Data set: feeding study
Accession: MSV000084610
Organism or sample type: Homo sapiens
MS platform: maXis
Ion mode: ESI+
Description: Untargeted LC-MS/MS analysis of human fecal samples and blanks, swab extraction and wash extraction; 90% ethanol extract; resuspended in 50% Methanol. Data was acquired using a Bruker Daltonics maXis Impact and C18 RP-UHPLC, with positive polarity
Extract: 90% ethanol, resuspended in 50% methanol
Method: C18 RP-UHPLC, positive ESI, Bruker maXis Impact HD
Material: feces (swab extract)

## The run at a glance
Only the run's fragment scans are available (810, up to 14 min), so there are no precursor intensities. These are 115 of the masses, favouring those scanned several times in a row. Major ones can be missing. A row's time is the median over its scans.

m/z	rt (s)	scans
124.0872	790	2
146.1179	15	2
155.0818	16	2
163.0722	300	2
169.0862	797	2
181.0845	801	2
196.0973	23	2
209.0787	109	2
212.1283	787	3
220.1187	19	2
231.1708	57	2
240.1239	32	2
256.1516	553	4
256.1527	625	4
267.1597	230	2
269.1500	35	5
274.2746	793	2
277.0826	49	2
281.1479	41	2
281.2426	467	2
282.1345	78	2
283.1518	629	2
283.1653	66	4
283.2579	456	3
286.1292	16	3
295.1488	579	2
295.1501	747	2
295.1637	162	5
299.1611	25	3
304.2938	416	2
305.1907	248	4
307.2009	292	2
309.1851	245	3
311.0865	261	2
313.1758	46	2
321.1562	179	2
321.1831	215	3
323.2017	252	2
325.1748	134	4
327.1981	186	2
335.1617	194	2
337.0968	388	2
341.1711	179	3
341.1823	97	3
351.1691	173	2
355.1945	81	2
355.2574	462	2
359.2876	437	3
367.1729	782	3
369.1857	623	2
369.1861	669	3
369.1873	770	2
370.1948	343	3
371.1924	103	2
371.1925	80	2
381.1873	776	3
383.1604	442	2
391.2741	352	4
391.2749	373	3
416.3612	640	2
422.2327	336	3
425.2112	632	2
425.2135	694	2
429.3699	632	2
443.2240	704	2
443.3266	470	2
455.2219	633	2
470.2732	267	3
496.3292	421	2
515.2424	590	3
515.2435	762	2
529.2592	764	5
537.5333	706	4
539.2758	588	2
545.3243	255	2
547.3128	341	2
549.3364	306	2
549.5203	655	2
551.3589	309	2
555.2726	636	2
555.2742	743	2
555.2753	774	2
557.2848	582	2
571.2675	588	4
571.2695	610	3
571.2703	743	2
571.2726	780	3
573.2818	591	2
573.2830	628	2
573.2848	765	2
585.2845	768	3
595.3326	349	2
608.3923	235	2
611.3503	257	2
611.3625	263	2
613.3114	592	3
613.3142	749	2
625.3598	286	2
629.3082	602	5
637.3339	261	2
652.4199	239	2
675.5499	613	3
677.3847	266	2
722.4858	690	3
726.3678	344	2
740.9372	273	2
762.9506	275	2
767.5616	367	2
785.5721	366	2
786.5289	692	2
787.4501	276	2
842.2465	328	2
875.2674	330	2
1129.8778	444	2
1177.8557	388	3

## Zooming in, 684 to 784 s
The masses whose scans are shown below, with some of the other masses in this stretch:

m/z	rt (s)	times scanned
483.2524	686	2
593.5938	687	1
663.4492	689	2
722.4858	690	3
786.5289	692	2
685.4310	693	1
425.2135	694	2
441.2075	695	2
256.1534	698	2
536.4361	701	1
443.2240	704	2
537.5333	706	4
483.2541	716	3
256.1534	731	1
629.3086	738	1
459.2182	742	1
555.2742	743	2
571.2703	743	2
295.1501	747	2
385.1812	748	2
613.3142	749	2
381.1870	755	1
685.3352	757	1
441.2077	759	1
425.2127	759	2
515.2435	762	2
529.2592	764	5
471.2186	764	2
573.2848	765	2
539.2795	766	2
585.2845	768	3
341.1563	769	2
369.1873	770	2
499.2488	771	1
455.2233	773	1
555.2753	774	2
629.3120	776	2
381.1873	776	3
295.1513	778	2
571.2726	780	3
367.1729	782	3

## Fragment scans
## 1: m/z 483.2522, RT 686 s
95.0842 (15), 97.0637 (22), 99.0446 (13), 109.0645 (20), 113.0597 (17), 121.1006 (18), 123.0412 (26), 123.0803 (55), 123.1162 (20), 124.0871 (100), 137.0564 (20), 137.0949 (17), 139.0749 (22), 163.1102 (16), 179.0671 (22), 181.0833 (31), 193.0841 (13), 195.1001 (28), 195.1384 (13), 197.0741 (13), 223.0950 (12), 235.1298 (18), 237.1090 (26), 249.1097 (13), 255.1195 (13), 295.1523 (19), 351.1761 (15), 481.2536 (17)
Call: Not annotated.

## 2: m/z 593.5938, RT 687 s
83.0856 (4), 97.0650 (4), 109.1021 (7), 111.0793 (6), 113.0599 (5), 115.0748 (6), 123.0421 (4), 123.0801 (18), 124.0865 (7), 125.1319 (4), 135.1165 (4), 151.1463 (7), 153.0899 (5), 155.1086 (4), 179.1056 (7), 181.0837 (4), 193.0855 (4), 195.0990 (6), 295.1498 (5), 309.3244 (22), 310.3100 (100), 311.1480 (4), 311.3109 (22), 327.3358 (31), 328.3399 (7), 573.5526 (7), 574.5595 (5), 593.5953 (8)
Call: Tentatively CCCCCCCCCCCCCCCCCC(=O)NCCNC(=O)CCCCCCCCCCCCCCCCC or a related isomer (C38H76N2O2, [M+H]+). This scan alone may not settle the call.
Peaks: 83.0856 = C6H11+ | 97.0650 = C6H9O+ | 109.1021 = C8H13+ | 111.0793 = C7H11O+ | 113.0599 = C6H9O2+ | 115.0748 = C6H11O2+ | 125.1319 = C9H17+ | 135.1165 = C10H15+ | 153.0899 = C9H13O2+ | 179.1056 = C11H15O2+ | 309.3244 = C20H41N2+ | 310.3100 = C20H40NO+ | 327.3358 = C20H43N2O+ | 593.5953 = C38H77N2O2+ (precursor)

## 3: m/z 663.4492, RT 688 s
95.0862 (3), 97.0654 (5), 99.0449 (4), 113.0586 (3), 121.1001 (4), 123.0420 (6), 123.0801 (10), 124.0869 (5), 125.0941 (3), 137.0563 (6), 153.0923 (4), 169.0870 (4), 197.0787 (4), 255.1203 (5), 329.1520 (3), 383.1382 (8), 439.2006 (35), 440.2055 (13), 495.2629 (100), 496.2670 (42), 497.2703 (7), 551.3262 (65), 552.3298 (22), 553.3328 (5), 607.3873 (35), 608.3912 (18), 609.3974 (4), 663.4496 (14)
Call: [M+H]+ of C42H63O4P, probably Tris(2,4-di-tert-butylphenyl)phosphate, CC(C)(C)c1ccc(OP(=O)(Oc2ccc(C(C)(C)C)cc2C(C)(C)C)Oc2ccc(C(C)(C)C)cc2C(C)(C)C)c(C(C)(C)C)c1.
Peaks: 97.0654 = C6H9O+ | 383.1382 = C22H24O4P+ | 439.2006 = C26H32O4P+ | 495.2629 = C30H40O4P+ | 551.3262 = C34H48O4P+ | 607.3873 = C38H56O4P+ | 663.4496 = C42H64O4P+ (precursor)
Structure candidates for C42H63O4P [M+H]+, most likely first: Tris(2,4-di-tert-butylphenyl)phosphate, CC(C)(C)c1ccc(OP(=O)(Oc2ccc(C(C)(C)C)cc2C(C)(C)C)Oc2ccc(C(C)(C)C)cc2C(C)(C)C)c(C(C)(C)C)c1 (82%) | something else (18%)

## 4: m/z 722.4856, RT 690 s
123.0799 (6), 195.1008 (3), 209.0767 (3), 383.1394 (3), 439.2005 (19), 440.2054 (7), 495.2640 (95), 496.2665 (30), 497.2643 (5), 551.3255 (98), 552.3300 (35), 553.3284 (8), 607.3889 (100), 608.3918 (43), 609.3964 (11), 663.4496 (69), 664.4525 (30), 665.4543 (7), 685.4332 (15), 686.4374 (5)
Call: Ranked ion formulas (unconfirmed): C40H68NO10+ 0.14.

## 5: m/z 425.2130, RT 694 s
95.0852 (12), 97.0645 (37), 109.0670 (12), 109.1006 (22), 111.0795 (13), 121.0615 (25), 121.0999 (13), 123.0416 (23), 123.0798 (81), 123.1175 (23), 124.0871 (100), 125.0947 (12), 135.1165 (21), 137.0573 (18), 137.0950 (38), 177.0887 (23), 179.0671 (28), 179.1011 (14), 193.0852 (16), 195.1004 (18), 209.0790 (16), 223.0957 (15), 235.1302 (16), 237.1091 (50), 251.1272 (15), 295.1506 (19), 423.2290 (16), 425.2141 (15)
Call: Ion formula probably C20H34NaO8+. The call may need more than this one scan.
Peaks: 95.0852 = C7H11+ | 97.0645 = C6H9O+ | 109.1006 = C8H13+ | 121.0615 = C6H10NaO+ | 123.0416 = C5H8NaO2+ | 123.1175 = C9H15+ | 135.1165 = C10H15+ | 137.0573 = C6H10NaO2+ | 177.0887 = C9H14NaO2+ | 179.0671 = C8H12NaO3+ | 235.1302 = C12H20NaO3+ | 237.1091 = C11H18NaO4+ | 295.1506 = C14H24NaO5+ | 425.2141 = C20H34NaO8+ (precursor)

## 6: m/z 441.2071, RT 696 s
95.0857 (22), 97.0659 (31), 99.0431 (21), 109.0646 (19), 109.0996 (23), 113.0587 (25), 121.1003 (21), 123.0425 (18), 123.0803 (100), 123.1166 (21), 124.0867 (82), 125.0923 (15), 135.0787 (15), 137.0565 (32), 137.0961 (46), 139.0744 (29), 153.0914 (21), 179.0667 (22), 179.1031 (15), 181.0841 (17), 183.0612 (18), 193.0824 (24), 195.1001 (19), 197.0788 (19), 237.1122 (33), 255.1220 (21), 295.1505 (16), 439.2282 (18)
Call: Ranked ion formulas (unconfirmed): C17H33N2O11+ 0.13. Precursor loses C6H10O4 to 295.1505.

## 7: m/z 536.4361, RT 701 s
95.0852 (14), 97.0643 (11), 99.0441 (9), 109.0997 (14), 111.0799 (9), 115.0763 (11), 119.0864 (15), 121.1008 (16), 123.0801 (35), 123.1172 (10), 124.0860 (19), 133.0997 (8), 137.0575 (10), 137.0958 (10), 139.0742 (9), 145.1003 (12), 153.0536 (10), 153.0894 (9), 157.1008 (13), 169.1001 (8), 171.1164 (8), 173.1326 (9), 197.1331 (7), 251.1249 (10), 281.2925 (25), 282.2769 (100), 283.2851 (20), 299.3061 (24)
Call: Fragments with one fitting formula: 123.1172 C9H15+.

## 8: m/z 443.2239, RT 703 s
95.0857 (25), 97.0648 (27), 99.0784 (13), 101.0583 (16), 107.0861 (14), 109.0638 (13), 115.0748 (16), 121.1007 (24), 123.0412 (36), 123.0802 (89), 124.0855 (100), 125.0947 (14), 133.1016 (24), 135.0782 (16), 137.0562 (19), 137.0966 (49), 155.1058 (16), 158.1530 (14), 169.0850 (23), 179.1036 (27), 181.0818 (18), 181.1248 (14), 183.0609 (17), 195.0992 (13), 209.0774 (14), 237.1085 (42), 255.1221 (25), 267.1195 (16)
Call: Ion formula probably C20H36NaO9+. This ion alone may not settle the call.
Peaks: 95.0857 = C7H11+ | 97.0648 = C6H9O+ | 101.0583 = C5H9O2+ | 107.0861 = C8H11+ | 115.0748 = C6H11O2+ | 121.1007 = C9H13+ | 123.0412 = C5H8NaO2+ | 133.1016 = C10H13+ | 135.0782 = C7H12NaO+ | 137.0562 = C6H10NaO2+ | 137.0966 = C9H13O+ | 179.1036 = C9H16NaO2+ | 181.0818 = C8H14NaO3+ | 183.0609 = C7H12NaO4+ | 195.0992 = C9H16NaO3+ | 209.0774 = C9H14NaO4+ | 237.1085 = C11H18NaO4+ | 267.1195 = C12H20NaO5+

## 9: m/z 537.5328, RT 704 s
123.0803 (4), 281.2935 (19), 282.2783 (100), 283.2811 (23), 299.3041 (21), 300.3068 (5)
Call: Tentatively N-[2-(hexadecanoylamino)ethyl]hexadecanamide, CCCCCCCCCCCCCCCC(=O)NCCNC(=O)CCCCCCCCCCCCCCC or a related isomer (C34H68N2O2, [M+H]+).
Peaks: 281.2935 = C18H37N2+ | 282.2783 = C18H36NO+ | 299.3041 = C18H39N2O+

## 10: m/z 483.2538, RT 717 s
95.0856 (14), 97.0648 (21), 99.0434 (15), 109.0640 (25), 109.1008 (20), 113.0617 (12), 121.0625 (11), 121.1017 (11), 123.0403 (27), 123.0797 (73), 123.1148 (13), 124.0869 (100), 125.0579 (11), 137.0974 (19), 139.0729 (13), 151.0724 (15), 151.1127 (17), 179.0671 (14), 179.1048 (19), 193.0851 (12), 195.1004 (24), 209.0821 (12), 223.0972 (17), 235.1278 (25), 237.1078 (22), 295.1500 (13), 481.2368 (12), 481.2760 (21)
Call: Ranked ion formulas (unconfirmed): C20H39N2O11+ 0.15. Fragments with one fitting formula: 137.0974 C9H13O+, 121.1017 C9H13+.

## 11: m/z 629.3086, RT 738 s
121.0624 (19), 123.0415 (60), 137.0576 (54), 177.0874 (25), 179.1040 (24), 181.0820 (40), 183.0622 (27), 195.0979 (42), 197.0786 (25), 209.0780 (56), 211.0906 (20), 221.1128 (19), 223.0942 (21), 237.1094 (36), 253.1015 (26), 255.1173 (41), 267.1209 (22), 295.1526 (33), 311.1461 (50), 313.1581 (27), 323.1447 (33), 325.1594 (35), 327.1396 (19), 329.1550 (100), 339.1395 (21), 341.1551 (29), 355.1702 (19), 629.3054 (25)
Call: Ranked ion formulas (unconfirmed): C36H46NaO8+ 0.13.

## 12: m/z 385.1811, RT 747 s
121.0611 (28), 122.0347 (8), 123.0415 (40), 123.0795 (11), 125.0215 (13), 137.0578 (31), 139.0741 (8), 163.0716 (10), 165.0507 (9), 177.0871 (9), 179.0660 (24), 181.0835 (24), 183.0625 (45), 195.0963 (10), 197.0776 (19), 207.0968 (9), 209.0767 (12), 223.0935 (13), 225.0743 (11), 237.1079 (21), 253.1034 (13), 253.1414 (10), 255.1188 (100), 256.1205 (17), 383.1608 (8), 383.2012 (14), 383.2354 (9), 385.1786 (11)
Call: Ion formula probably C17H30NaO8+.
Peaks: 121.0611 = C6H10NaO+ | 123.0415 = C5H8NaO2+ | 125.0215 = C4H6NaO3+ | 137.0578 = C6H10NaO2+ | 163.0716 = C8H12NaO2+ | 165.0507 = C7H10NaO3+ | 177.0871 = C9H14NaO2+ | 179.0660 = C8H12NaO3+ | 181.0835 = C8H14NaO3+ | 183.0625 = C7H12NaO4+ | 197.0776 = C8H14NaO4+ | 209.0767 = C9H14NaO4+ | 223.0935 = C10H16NaO4+ | 225.0743 = C9H14NaO5+ | 237.1079 = C11H18NaO4+ | 253.1034 = C11H18NaO5+ | 253.1414 = C12H22NaO4+ | 255.1188 = C11H20NaO5+

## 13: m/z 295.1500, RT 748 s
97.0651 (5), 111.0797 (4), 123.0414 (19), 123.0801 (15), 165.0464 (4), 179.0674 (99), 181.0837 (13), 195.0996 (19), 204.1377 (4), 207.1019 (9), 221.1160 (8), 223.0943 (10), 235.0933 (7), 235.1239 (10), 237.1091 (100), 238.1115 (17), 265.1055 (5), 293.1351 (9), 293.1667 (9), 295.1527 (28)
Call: Ion formula probably C14H24NaO5+.
Peaks: 97.0651 = C6H9O+ | 123.0414 = C5H8NaO2+ | 179.0674 = C8H12NaO3+ | 181.0837 = C8H14NaO3+ | 207.1019 = C12H15O3+ | 235.0933 = C11H16NaO4+ | 237.1091 = C11H18NaO4+ | 265.1055 = C12H18NaO5+ | 295.1527 = C14H24NaO5+ (precursor)
Structure candidates for C14H24O5 [M+Na]+, most likely first: 1,2-bis[(4S)-2,2-dimethyl-1,3-dioxolan-4-yl]but-3-en-2-ol, C=CC(O)(CC1COC(C)(C)O1)C1COC(C)(C)O1 (16%) | something else (84%)

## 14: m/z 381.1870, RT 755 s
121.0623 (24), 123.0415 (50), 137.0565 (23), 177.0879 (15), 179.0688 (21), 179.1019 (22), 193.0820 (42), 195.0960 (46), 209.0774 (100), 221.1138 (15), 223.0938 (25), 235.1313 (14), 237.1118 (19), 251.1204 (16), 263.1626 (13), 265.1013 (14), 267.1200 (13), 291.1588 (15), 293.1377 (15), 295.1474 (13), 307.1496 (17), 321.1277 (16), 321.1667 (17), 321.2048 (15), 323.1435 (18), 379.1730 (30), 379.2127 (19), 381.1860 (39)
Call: Likely formula C18H30O7 ([M+Na]+, ion C18H30NaO7+). This scan alone may not settle the call.
Peaks: 121.0623 = C6H10NaO+ | 123.0415 = C5H8NaO2+ | 137.0565 = C6H10NaO2+ | 177.0879 = C9H14NaO2+ | 193.0820 = C9H14NaO3+ | 209.0774 = C9H14NaO4+ | 221.1138 = C11H18NaO3+ | 223.0938 = C10H16NaO4+ | 235.1313 = C12H20NaO3+ | 307.1496 = C15H24NaO5+ | 321.1277 = C15H22NaO6+ | 321.1667 = C16H26NaO5+ | 323.1435 = C15H24NaO6+ | 381.1860 = C18H30NaO7+ (precursor)

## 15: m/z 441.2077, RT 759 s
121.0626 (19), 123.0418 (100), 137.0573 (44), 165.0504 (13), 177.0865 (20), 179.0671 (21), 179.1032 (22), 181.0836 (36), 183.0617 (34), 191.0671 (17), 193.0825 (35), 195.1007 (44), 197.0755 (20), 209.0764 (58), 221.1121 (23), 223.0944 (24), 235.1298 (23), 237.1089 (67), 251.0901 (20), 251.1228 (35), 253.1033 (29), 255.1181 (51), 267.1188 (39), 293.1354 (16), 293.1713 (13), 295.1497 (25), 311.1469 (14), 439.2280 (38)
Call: Likely formula C20H34O9 ([M+Na]+, ion C20H34NaO9+). This scan alone may not settle the call.
Peaks: 121.0626 = C6H10NaO+ | 123.0418 = C5H8NaO2+ | 137.0573 = C6H10NaO2+ | 179.0671 = C8H12NaO3+ | 179.1032 = C9H16NaO2+ | 181.0836 = C8H14NaO3+ | 183.0617 = C7H12NaO4+ | 191.0671 = C9H12NaO3+ | 193.0825 = C9H14NaO3+ | 209.0764 = C9H14NaO4+ | 235.1298 = C12H20NaO3+ | 237.1089 = C11H18NaO4+ | 251.0901 = C11H16NaO5+ | 251.1228 = C12H20NaO4+ | 253.1033 = C11H18NaO5+ | 255.1181 = C11H20NaO5+ | 267.1188 = C12H20NaO5+ | 293.1354 = C14H22NaO5+ | 293.1713 = C15H26NaO4+ | 295.1497 = C14H24NaO5+

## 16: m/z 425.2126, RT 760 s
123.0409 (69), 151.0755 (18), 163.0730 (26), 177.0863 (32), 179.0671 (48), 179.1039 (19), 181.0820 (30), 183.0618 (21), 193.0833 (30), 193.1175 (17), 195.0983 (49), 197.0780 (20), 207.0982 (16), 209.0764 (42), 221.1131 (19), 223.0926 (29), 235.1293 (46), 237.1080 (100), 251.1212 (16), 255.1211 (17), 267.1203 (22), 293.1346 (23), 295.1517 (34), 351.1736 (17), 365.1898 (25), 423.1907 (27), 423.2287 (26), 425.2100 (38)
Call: Likely formula C20H34O8 ([M+Na]+, ion C20H34NaO8+).
Peaks: 123.0409 = C5H8NaO2+ | 151.0755 = C9H11O2+ | 163.0730 = C8H12NaO2+ | 179.0671 = C8H12NaO3+ | 179.1039 = C9H16NaO2+ | 181.0820 = C8H14NaO3+ | 183.0618 = C7H12NaO4+ | 193.0833 = C9H14NaO3+ | 195.0983 = C9H16NaO3+ | 197.0780 = C8H14NaO4+ | 207.0982 = C10H16NaO3+ | 209.0764 = C9H14NaO4+ | 221.1131 = C11H18NaO3+ | 223.0926 = C10H16NaO4+ | 235.1293 = C12H20NaO3+ | 237.1080 = C11H18NaO4+ | 293.1346 = C14H22NaO5+ | 365.1898 = C18H30NaO6+ | 425.2100 = C20H34NaO8+ (precursor)

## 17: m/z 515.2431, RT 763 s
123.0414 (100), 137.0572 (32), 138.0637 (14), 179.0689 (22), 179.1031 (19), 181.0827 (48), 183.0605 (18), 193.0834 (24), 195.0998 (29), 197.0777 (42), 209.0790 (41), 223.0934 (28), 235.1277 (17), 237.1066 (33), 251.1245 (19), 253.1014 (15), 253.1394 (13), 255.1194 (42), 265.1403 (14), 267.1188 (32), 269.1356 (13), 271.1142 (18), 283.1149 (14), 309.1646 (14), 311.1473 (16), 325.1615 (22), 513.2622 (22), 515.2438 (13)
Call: Ion formula probably C21H35N6O9+. The call may need more than this one scan.
Peaks: 183.0605 = C4H11N2O6+ | 515.2438 = C21H35N6O9+ (precursor)

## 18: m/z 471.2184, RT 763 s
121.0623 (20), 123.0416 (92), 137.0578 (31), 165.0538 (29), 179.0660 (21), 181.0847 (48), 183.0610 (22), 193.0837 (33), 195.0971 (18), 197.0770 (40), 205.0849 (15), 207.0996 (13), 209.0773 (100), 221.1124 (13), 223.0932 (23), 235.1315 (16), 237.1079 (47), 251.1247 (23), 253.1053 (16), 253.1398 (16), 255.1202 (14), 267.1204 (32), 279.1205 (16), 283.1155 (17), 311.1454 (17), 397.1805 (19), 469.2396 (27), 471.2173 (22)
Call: Unknown.

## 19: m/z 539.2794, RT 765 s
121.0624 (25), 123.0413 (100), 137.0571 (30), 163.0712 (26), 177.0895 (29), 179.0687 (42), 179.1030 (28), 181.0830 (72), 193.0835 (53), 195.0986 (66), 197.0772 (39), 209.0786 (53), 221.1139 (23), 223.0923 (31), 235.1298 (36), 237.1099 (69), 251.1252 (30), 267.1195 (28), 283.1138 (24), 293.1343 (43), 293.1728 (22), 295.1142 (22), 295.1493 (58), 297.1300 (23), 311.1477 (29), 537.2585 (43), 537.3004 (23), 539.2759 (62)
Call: Ranked ion formulas (unconfirmed): C27H43N2O7S+ 0.13.

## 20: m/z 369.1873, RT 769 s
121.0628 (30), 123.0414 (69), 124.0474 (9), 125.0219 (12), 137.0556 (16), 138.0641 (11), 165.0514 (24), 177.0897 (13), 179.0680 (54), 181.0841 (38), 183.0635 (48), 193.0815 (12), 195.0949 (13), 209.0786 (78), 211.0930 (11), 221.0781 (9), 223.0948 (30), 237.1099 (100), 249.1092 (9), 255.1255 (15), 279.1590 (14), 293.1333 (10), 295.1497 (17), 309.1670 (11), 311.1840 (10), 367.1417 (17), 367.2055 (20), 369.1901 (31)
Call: Likely formula C17H30O7 ([M+Na]+, ion C17H30NaO7+). This scan alone may not settle the call.
Peaks: 121.0628 = C6H10NaO+ | 123.0414 = C5H8NaO2+ | 137.0556 = C6H10NaO2+ | 165.0514 = C7H10NaO3+ | 179.0680 = C8H12NaO3+ | 193.0815 = C9H14NaO3+ | 209.0786 = C9H14NaO4+ | 211.0930 = C9H16NaO4+ | 221.0781 = C10H14NaO4+ | 223.0948 = C10H16NaO4+ | 237.1099 = C11H18NaO4+ | 249.1092 = C12H18NaO4+ | 293.1333 = C14H22NaO5+ | 295.1497 = C14H24NaO5+ | 309.1670 = C15H26NaO5+ | 369.1901 = C17H30NaO7+ (precursor)

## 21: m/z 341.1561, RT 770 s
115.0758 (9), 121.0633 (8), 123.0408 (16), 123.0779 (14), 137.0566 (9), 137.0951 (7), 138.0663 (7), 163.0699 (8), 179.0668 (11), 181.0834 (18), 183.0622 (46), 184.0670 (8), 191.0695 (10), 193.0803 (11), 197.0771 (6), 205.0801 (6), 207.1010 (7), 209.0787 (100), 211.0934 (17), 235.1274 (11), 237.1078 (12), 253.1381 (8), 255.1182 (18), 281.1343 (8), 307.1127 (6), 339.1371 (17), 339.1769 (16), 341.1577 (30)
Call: Ion formula probably C15H26NaO7+. The call may need more than this one scan.
Peaks: 115.0758 = C6H11O2+ | 123.0408 = C5H8NaO2+ | 137.0566 = C6H10NaO2+ | 179.0668 = C8H12NaO3+ | 181.0834 = C8H14NaO3+ | 183.0622 = C7H12NaO4+ | 191.0695 = C9H12NaO3+ | 197.0771 = C8H14NaO4+ | 209.0787 = C9H14NaO4+ | 211.0934 = C9H16NaO4+ | 237.1078 = C11H18NaO4+ | 255.1182 = C11H20NaO5+ | 281.1343 = C13H22NaO5+ | 341.1577 = C15H26NaO7+ (precursor)

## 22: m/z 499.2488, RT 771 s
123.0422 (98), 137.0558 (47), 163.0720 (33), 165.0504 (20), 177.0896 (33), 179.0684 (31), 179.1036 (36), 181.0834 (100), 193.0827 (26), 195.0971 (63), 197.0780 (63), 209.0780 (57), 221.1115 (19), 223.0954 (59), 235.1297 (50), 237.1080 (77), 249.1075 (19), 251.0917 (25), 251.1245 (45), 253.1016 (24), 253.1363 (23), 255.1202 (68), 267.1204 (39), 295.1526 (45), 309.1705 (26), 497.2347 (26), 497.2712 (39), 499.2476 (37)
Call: Ranked ion formulas (unconfirmed): C23H40NaO10+ 0.08.

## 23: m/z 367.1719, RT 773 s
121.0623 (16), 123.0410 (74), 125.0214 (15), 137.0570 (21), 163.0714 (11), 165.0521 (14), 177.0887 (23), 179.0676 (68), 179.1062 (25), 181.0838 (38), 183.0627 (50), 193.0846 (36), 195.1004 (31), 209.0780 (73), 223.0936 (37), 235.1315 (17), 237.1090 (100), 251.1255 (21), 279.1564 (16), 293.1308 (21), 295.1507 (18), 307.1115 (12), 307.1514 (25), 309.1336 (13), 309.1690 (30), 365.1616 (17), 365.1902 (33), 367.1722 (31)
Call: Ion formula probably C17H28NaO7+. The call may need more than this one scan.
Peaks: 121.0623 = C6H10NaO+ | 123.0410 = C5H8NaO2+ | 125.0214 = C4H6NaO3+ | 137.0570 = C6H10NaO2+ | 163.0714 = C8H12NaO2+ | 165.0521 = C7H10NaO3+ | 177.0887 = C9H14NaO2+ | 179.0676 = C8H12NaO3+ | 179.1062 = C11H15O2+ | 181.0838 = C8H14NaO3+ | 183.0627 = C7H12NaO4+ | 209.0780 = C9H14NaO4+ | 223.0936 = C10H16NaO4+ | 235.1315 = C12H20NaO3+ | 237.1090 = C11H18NaO4+ | 295.1507 = C14H24NaO5+ | 307.1514 = C15H24NaO5+ | 367.1722 = C17H28NaO7+ (precursor)

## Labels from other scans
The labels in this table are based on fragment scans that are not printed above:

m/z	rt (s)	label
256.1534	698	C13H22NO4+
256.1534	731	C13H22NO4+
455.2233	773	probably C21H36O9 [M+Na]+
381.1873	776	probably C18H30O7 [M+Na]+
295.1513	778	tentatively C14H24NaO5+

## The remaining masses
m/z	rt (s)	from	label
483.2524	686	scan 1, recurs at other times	unknown (perhaps background, or a peak's tail)
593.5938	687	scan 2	tentatively CCCCCCCCCCCCCCCCCC(=O)NCCNC(=O)CCCCCCCCCCCCCCCCC or an isomer, C38H76N2O2 [M+H]+, usually a lab contaminant
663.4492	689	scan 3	likely Tris(2,4-di-tert-butylphenyl)phosphate, C42H63O4P [M+H]+, usually a lab contaminant
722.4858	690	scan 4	unknown
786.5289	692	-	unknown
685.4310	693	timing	probably [M+Na]+ of the molecule that gives 663.4492 (likely Tris(2,4-di-tert-butylphenyl)phosphate), usually a lab contaminant
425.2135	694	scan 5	tentatively C20H34NaO8+
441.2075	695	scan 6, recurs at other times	unknown (perhaps background, or a peak's tail)
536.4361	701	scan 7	unknown
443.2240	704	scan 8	tentatively C20H36NaO9+
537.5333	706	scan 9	tentatively N-[2-(hexadecanoylamino)ethyl]hexadecanamide or an isomer, C34H68N2O2 [M+H]+, usually a lab contaminant
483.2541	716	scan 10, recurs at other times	unknown (perhaps background, or a peak's tail)
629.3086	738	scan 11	unknown
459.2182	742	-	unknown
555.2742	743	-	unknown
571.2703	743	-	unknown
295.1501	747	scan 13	tentatively C14H24NaO5+
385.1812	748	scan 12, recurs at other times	tentatively C17H30NaO8+ (perhaps background, or a peak's tail)
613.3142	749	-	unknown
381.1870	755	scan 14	probably C18H30O7 [M+Na]+
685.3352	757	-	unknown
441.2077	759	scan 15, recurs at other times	probably C20H34O9 [M+Na]+ (perhaps background, or a peak's tail)
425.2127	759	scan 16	probably C20H34O8 [M+Na]+
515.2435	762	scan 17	tentatively C21H35N6O9+
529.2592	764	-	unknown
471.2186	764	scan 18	unknown
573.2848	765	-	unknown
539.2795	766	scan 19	unknown
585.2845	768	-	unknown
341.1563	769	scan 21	tentatively C15H26NaO7+
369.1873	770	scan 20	probably C17H30O7 [M+Na]+
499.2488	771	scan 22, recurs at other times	unknown (perhaps background, or a peak's tail)
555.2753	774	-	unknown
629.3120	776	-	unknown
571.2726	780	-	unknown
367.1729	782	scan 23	tentatively C17H28NaO7+

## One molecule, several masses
- At 689 s, 2 masses probably come from one molecule, likely Tris(2,4-di-tert-butylphenyl)phosphate (C42H63O4P), usually a lab contaminant: 663.4492 [M+H]+ and 685.4310 [M+Na]+.